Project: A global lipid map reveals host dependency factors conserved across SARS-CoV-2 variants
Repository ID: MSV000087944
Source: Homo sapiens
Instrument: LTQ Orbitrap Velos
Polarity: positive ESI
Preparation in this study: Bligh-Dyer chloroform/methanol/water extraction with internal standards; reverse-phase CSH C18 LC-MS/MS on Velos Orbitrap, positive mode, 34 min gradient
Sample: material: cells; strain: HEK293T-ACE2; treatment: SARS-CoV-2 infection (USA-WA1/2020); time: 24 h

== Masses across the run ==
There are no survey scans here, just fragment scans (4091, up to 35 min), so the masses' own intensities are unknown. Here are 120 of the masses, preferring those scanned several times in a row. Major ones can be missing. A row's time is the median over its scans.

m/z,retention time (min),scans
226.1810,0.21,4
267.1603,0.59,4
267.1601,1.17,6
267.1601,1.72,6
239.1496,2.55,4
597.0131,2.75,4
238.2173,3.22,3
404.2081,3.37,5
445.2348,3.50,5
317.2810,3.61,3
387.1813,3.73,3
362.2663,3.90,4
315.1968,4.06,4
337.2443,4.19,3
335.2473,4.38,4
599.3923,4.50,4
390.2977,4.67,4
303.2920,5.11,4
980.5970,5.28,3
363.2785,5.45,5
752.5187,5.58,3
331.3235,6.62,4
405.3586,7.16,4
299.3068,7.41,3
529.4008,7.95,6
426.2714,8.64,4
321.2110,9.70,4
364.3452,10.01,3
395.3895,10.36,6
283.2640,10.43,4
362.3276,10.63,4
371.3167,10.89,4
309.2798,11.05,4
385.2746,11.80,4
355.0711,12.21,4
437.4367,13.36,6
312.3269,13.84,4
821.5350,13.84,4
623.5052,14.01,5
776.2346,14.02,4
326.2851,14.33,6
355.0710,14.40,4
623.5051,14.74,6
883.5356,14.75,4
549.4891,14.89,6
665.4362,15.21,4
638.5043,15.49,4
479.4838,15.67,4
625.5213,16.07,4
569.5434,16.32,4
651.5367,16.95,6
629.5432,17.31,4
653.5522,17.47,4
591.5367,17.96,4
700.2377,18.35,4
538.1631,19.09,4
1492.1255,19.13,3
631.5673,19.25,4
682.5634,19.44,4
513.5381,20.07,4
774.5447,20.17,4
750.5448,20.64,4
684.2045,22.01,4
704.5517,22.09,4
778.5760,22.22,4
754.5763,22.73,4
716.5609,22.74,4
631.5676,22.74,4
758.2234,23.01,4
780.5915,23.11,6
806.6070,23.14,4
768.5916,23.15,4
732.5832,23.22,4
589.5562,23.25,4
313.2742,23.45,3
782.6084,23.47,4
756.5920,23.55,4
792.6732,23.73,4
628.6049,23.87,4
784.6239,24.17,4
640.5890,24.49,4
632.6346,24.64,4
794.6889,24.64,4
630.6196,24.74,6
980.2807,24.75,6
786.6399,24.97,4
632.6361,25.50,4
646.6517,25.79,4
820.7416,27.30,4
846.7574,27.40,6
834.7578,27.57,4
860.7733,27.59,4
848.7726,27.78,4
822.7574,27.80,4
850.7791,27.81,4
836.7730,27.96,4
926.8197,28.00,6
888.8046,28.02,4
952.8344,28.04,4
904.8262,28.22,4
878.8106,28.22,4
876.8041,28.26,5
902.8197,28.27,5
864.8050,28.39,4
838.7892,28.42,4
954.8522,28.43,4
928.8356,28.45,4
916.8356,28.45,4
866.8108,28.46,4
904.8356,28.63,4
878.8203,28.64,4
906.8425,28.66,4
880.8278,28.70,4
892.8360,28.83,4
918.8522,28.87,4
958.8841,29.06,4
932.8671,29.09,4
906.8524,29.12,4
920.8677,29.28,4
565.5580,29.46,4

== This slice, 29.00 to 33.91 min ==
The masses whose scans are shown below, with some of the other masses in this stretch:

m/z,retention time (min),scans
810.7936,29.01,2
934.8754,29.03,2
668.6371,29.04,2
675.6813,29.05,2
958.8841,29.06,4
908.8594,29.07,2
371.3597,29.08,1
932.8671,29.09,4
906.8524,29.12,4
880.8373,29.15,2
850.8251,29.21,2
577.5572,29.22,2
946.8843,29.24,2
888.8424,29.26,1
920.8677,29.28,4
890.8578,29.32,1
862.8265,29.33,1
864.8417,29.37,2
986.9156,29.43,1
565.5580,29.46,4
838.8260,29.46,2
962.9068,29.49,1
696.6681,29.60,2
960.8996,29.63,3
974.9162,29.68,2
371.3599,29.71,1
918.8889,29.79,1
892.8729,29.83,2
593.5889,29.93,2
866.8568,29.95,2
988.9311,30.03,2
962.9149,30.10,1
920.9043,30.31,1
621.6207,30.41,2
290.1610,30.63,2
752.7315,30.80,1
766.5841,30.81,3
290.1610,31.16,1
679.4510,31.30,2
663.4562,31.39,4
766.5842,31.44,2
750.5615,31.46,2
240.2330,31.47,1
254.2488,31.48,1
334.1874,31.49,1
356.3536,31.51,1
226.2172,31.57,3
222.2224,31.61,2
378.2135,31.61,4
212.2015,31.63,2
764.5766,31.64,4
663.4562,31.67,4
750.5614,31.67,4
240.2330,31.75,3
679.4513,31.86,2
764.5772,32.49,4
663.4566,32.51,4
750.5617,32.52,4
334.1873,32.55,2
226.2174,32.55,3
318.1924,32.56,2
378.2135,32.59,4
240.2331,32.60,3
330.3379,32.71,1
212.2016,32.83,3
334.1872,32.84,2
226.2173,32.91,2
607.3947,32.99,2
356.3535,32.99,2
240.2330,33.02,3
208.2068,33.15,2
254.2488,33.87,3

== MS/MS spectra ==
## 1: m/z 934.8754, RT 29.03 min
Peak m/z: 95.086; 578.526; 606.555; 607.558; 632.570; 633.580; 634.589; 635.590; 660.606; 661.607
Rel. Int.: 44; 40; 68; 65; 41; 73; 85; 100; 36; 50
Ion formula C59H114NO6+; adduct and structure open. The selected precursor is its M+2 isotope peak.

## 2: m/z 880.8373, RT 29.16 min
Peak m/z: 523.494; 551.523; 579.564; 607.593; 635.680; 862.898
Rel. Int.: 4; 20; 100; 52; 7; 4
Ion formula probably C55H110NO6+. This scan alone may not settle the call.

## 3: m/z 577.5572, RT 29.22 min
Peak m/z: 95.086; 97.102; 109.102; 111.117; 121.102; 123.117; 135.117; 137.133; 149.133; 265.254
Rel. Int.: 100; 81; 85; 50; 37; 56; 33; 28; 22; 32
Fragments with one fitting formula: 149.133 C11H17+, 137.133 C10H17+, 135.117 C10H15+, 123.117 C9H15+, 121.102 C9H13+, 111.117 C8H15+, 109.102 C8H13+, 97.102 C7H13+, 95.086 C7H11+. Formula: undetermined. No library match.

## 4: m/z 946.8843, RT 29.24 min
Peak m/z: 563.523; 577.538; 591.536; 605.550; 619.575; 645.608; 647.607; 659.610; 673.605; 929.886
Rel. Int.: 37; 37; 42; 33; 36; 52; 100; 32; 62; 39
Ion formula C60H116NO6+; adduct and structure open.

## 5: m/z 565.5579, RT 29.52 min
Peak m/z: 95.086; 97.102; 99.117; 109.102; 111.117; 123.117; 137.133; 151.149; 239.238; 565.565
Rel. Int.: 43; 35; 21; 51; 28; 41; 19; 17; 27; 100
Fragments with one fitting formula: 151.149 C11H19+, 137.133 C10H17+, 123.117 C9H15+, 111.117 C8H15+, 109.102 C8H13+, 99.117 C7H15+, 97.102 C7H13+, 95.086 C7H11+. Formula: undetermined. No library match.

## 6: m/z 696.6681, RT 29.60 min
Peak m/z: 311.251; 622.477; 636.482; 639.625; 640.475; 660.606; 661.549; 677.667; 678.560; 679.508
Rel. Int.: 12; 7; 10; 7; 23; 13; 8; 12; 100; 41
Reads as inorganic or metal-containing ion. (p = 0.65)

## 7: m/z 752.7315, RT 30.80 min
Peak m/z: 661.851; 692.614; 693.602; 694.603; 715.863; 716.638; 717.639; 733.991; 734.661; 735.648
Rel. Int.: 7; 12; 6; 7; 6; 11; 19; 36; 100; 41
Ion formula probably C51H94NO2+. This ion alone may not settle the call.

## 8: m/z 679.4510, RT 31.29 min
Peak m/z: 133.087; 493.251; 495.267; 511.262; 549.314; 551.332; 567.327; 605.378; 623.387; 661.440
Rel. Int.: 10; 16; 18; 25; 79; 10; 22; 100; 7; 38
Neutral losses: H2O to 661.440. Fragments with one fitting formula: 133.087 C6H13O3+. Formula: undetermined. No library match.

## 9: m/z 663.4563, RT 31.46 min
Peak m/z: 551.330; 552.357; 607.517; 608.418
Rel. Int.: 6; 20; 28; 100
Likely Tris(2,4-di-tert-butylphenyl)phosphate, CC(C)(C)c1ccc(OP(=O)(Oc2ccc(C(C)(C)C)cc2C(C)(C)C)Oc2ccc(C(C)(C)C)cc2C(C)(C)C)c(C(C)(C)C)c1 (C42H63O4P, [M+H]+). (p = 0.77). Likely class: Organic phosphoric acids and derivatives. This scan alone may not settle the call.
Chance of each structure for C42H63O4P [M+H]+:
- 77% Tris(2,4-di-tert-butylphenyl)phosphate, CC(C)(C)c1ccc(OP(=O)(Oc2ccc(C(C)(C)C)cc2C(C)(C)C)Oc2ccc(C(C)(C)C)cc2C(C)(C)C)c(C(C)(C)C)c1
- 23% other
Assigned peaks:
- 551.330: C34H48O4P+

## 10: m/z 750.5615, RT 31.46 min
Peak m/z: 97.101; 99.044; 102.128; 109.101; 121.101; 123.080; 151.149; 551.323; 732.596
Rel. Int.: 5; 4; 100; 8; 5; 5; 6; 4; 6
Fragments with one fitting formula: 151.149 C11H19+, 102.128 C6H16N+. Formula: undetermined. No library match.

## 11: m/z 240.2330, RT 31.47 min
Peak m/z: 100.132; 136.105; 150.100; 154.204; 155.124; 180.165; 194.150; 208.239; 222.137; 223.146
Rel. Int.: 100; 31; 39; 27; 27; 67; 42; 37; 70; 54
Ion formula probably C15H30NO+. This scan alone may not settle the call. Much of the strong signal is not assigned to this ion.

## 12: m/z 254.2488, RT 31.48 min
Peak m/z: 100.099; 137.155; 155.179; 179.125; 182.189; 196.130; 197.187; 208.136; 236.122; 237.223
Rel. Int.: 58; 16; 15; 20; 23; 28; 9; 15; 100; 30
Ion formula probably C16H32NO+. Much of the strong signal is not assigned to this ion.

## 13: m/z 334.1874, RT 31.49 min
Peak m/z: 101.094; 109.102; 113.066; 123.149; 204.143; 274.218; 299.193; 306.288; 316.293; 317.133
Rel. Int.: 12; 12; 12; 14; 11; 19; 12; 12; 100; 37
Fragments with one fitting formula: 109.102 C8H13+. Formula: undetermined. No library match.

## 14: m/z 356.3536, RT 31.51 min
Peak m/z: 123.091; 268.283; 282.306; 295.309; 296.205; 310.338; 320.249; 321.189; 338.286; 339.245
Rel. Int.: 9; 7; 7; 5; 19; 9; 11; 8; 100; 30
Ion formula probably C22H46NO2+. Much of the strong signal is not assigned to this ion.

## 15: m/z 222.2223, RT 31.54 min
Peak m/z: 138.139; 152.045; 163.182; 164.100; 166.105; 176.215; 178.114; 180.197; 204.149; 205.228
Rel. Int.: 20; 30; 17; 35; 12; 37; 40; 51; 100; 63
Ion formula probably C15H28N+. This scan alone may not settle the call. Much of the strong signal is not assigned to this ion.

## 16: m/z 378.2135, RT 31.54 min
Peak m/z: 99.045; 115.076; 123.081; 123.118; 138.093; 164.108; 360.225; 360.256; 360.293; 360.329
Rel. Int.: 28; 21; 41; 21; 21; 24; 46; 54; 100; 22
Fragments with one fitting formula: 164.108 C10H14NO+, 123.118 C9H15+, 123.081 C8H11O+, 115.076 C6H11O2+, 99.045 C5H7O2+. Formula: undetermined. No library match.

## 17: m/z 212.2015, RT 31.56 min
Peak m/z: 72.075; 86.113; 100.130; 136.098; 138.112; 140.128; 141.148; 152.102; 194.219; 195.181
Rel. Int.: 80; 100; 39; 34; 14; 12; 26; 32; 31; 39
Ion formula probably C13H26NO+. Much of the strong signal is not assigned to this ion.

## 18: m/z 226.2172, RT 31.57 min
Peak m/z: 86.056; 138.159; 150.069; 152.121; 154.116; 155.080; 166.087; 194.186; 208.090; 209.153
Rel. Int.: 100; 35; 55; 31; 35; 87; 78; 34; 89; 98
Ion formula probably C14H28NO+. This scan alone may not settle the call. Much of the strong signal is not assigned to this ion.

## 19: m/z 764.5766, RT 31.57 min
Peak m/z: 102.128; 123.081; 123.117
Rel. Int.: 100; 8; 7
Fragments with one fitting formula: 123.117 C9H15+, 123.081 C8H11O+, 102.128 C6H16N+. Formula: undetermined. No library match.

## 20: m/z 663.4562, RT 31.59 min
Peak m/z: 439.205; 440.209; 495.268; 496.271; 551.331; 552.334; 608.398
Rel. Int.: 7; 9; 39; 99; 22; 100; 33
Likely Tris(2,4-di-tert-butylphenyl)phosphate, CC(C)(C)c1ccc(OP(=O)(Oc2ccc(C(C)(C)C)cc2C(C)(C)C)Oc2ccc(C(C)(C)C)cc2C(C)(C)C)c(C(C)(C)C)c1 (C42H63O4P, [M+H]+).

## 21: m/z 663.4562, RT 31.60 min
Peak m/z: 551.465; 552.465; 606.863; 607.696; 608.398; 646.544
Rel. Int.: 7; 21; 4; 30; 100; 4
Ion formula C42H64O4P+; adduct and structure open. This scan alone may not settle the call.

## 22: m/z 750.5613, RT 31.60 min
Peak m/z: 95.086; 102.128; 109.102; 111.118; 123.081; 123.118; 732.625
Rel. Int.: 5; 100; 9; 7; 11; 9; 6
Fragments with one fitting formula: 123.118 C9H15+, 123.081 C8H11O+, 109.102 C8H13+, 102.128 C6H16N+. Formula: undetermined. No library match.

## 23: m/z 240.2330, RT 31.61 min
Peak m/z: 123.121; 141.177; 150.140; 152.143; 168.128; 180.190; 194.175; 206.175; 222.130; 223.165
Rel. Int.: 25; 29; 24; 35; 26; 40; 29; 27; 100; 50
Ion formula probably C15H30NO+. This scan alone may not settle the call. Much of the strong signal is not assigned to this ion.

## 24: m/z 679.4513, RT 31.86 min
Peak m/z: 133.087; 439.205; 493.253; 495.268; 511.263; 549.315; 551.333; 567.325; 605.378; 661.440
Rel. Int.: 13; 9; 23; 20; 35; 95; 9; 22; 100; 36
Neutral losses: H2O to 661.440. Fragments with one fitting formula: 133.087 C6H13O3+. Formula: undetermined. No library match.

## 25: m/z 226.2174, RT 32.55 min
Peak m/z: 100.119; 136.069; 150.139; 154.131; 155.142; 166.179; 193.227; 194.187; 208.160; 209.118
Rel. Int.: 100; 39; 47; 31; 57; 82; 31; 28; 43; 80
Ion formula probably C14H28NO+. This scan alone may not settle the call. Much of the strong signal is not assigned to this ion.

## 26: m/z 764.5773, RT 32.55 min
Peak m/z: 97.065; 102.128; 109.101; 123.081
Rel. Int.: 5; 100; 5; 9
Fragments with one fitting formula: 109.101 C8H13+, 102.128 C6H16N+, 97.065 C6H9O+. Formula: undetermined. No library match.

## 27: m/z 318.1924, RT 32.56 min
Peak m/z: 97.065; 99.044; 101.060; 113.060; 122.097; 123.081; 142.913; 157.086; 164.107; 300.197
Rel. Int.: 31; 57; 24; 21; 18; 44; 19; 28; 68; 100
Ion formula probably C15H28NO6+. The call may need more than this one scan. (p = 0.65).
Assigned peaks:
- 164.107: C10H14NO+
- 157.086: C8H13O3+
- 123.081: C8H11O+
- 113.060: C6H9O2+
- 101.060: C5H9O2+
- 99.044: C5H7O2+
- 97.065: C6H9O+

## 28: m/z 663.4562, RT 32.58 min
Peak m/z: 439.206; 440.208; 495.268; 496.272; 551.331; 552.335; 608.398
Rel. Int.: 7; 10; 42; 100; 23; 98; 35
Likely Tris(2,4-di-tert-butylphenyl)phosphate, CC(C)(C)c1ccc(OP(=O)(Oc2ccc(C(C)(C)C)cc2C(C)(C)C)Oc2ccc(C(C)(C)C)cc2C(C)(C)C)c(C(C)(C)C)c1 (C42H63O4P, [M+H]+).

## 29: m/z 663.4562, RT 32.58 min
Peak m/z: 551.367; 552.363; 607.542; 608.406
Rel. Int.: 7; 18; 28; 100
Ion formula C42H64O4P+; adduct and structure open. This scan alone may not settle the call. Much of the strong signal is not assigned to this ion.

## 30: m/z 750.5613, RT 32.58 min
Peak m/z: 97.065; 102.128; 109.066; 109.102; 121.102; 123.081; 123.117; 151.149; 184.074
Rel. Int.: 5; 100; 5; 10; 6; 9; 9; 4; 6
Fragments with one fitting formula: 123.117 C9H15+, 123.081 C8H11O+, 121.102 C9H13+, 109.102 C8H13+, 102.128 C6H16N+, 97.065 C6H9O+. Formula: undetermined. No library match.

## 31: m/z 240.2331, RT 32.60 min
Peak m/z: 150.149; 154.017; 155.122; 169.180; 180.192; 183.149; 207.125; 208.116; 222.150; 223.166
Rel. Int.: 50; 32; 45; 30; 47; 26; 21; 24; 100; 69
Ion formula C15H30NO+; adduct and structure open. This scan alone may not settle the call. Much of the strong signal is not assigned to this ion.

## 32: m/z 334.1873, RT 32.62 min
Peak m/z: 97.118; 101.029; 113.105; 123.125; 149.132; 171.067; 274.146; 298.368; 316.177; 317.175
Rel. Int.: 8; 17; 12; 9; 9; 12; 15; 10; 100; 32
Neutral losses: H2O to 316.177. Fragments with one fitting formula: 171.067 C9H7N4+. Formula: undetermined. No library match.

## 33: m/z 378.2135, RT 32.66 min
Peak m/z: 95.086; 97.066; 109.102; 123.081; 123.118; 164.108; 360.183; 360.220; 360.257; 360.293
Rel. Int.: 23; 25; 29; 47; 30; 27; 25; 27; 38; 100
Fragments with one fitting formula: 164.108 C10H14NO+, 123.118 C9H15+, 123.081 C8H11O+, 109.102 C8H13+, 97.066 C6H9O+, 95.086 C7H11+. Formula: undetermined. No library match.

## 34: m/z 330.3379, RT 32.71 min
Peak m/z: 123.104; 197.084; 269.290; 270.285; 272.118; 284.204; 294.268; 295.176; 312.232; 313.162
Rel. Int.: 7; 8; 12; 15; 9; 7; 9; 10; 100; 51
Ion formula probably C20H44NO2+. Much of the strong signal is not assigned to this ion.

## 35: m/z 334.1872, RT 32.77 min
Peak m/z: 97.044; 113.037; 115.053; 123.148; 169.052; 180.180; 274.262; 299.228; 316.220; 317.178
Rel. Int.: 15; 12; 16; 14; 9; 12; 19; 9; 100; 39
Formula: undetermined. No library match.

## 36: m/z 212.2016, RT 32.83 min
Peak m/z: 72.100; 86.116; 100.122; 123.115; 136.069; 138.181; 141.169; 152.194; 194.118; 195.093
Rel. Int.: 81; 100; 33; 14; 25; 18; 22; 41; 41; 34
Ion formula probably C13H26NO+. Much of the strong signal is not assigned to this ion.

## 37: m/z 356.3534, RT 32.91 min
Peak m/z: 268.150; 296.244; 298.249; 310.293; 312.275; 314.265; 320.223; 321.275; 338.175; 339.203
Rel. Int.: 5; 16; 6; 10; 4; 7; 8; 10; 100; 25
Ion formula probably C22H46NO2+. Much of the strong signal is not assigned to this ion.

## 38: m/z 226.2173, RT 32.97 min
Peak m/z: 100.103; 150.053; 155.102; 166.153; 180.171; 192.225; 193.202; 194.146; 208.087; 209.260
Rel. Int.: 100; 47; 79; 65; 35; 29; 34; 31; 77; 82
Ion formula probably C14H28NO+. This scan alone may not settle the call. Much of the strong signal is not assigned to this ion.

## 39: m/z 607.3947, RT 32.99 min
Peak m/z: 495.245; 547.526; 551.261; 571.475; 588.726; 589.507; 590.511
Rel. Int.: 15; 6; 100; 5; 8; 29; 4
Ion formula probably C38H56O4P+. This scan alone may not settle the call. Much of the strong signal is not assigned to this ion.

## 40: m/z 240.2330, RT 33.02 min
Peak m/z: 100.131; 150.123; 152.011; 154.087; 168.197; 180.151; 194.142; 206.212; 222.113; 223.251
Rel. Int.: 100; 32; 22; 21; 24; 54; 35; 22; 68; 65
Ion formula probably C15H30NO+. Much of the strong signal is not assigned to this ion.

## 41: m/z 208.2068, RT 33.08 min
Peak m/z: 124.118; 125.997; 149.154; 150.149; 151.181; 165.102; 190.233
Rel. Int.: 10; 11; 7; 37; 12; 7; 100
Ion formula probably C14H26N+. This scan alone may not settle the call. Much of the strong signal is not assigned to this ion.

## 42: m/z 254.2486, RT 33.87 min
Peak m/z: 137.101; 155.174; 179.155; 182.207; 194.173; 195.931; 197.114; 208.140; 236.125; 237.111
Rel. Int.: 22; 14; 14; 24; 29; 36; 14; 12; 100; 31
Ion formula probably C16H32NO+. This scan alone may not settle the call. Much of the strong signal is not assigned to this ion.

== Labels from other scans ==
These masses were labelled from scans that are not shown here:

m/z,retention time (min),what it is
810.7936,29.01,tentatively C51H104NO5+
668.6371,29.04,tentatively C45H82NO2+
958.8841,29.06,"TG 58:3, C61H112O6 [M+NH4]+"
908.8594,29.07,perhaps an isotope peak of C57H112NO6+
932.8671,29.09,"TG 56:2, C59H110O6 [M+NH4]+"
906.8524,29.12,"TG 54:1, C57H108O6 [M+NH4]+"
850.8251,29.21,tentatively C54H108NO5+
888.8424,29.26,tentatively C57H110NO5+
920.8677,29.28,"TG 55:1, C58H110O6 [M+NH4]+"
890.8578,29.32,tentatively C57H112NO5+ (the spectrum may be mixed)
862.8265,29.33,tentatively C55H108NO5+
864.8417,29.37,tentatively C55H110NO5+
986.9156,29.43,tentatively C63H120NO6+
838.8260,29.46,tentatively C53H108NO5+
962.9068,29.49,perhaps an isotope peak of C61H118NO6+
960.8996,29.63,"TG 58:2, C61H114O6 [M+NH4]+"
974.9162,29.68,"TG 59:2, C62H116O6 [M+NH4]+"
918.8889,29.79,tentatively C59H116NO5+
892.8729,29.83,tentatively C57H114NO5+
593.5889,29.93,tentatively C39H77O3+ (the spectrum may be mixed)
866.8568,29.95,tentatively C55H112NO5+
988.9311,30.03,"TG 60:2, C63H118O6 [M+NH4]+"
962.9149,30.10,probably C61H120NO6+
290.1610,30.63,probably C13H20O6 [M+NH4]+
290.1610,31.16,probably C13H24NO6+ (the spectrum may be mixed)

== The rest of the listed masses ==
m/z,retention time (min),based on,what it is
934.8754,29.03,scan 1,perhaps an isotope peak of C59H114NO6+
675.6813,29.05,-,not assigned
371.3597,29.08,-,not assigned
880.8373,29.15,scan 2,tentatively C55H110NO6+
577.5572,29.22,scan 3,not assigned
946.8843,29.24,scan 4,probably C60H116NO6+
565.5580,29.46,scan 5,not assigned
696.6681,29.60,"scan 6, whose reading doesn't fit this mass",not assigned
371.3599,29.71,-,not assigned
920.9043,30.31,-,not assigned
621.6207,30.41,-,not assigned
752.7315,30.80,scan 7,tentatively C51H94NO2+
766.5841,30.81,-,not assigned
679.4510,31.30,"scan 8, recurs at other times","not assigned (perhaps background, or a peak's tail)"
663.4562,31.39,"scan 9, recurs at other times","likely Tris(2,4-di-tert-butylphenyl)phosphate, C42H63O4P [M+H]+, usually a lab contaminant (perhaps background, or a peak's tail)"
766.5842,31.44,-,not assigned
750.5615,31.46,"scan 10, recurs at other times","not assigned (perhaps background, or a peak's tail)"
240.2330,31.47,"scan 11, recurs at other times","tentatively C15H30NO+ (the spectrum may be mixed) (perhaps background, or a peak's tail)"
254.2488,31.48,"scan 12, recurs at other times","tentatively C16H32NO+ (the spectrum may be mixed) (perhaps background, or a peak's tail)"
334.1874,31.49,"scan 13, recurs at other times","not assigned (perhaps background, or a peak's tail)"
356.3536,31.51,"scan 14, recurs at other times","tentatively C22H46NO2+ (the spectrum may be mixed) (perhaps background, or a peak's tail)"
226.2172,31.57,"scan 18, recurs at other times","tentatively C14H28NO+ (the spectrum may be mixed) (perhaps background, or a peak's tail)"
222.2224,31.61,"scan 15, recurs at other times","tentatively C15H28N+ (the spectrum may be mixed) (perhaps background, or a peak's tail)"
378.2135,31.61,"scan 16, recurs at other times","not assigned (perhaps background, or a peak's tail)"
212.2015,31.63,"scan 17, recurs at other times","tentatively C13H26NO+ (the spectrum may be mixed) (perhaps background, or a peak's tail)"
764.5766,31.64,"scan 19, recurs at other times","not assigned (perhaps background, or a peak's tail)"
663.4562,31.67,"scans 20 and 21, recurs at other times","likely Tris(2,4-di-tert-butylphenyl)phosphate, C42H63O4P [M+H]+, usually a lab contaminant (perhaps background, or a peak's tail)"
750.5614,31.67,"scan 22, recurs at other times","not assigned (perhaps background, or a peak's tail)"
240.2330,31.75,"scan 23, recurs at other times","tentatively C15H30NO+ (the spectrum may be mixed) (perhaps background, or a peak's tail)"
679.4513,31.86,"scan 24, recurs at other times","not assigned (perhaps background, or a peak's tail)"
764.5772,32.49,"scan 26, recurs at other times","not assigned (perhaps background, or a peak's tail)"
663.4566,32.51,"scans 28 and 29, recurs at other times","likely Tris(2,4-di-tert-butylphenyl)phosphate, C42H63O4P [M+H]+, usually a lab contaminant (perhaps background, or a peak's tail)"
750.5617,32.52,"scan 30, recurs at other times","not assigned (perhaps background, or a peak's tail)"
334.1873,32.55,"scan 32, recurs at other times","not assigned (perhaps background, or a peak's tail)"
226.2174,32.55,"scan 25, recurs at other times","tentatively C14H28NO+ (the spectrum may be mixed) (perhaps background, or a peak's tail)"
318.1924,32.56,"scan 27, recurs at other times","tentatively C15H28NO6+ (perhaps background, or a peak's tail)"
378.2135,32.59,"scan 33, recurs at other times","not assigned (perhaps background, or a peak's tail)"
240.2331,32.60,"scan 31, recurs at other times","probably C15H30NO+ (the spectrum may be mixed) (perhaps background, or a peak's tail)"
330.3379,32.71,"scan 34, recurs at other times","tentatively C20H44NO2+ (the spectrum may be mixed) (perhaps background, or a peak's tail)"
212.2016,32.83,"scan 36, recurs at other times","tentatively C13H26NO+ (the spectrum may be mixed) (perhaps background, or a peak's tail)"
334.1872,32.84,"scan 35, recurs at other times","not assigned (perhaps background, or a peak's tail)"
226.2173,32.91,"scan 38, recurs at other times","tentatively C14H28NO+ (the spectrum may be mixed) (perhaps background, or a peak's tail)"
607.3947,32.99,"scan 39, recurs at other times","tentatively C38H56O4P+ (the spectrum may be mixed) (perhaps background, or a peak's tail)"
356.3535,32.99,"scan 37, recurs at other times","tentatively C22H46NO2+ (the spectrum may be mixed) (perhaps background, or a peak's tail)"
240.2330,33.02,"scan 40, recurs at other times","tentatively C15H30NO+ (the spectrum may be mixed) (perhaps background, or a peak's tail)"
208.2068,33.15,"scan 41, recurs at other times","tentatively C14H26N+ (the spectrum may be mixed) (perhaps background, or a peak's tail)"
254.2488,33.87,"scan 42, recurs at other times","tentatively C16H32NO+ (the spectrum may be mixed) (perhaps background, or a peak's tail)"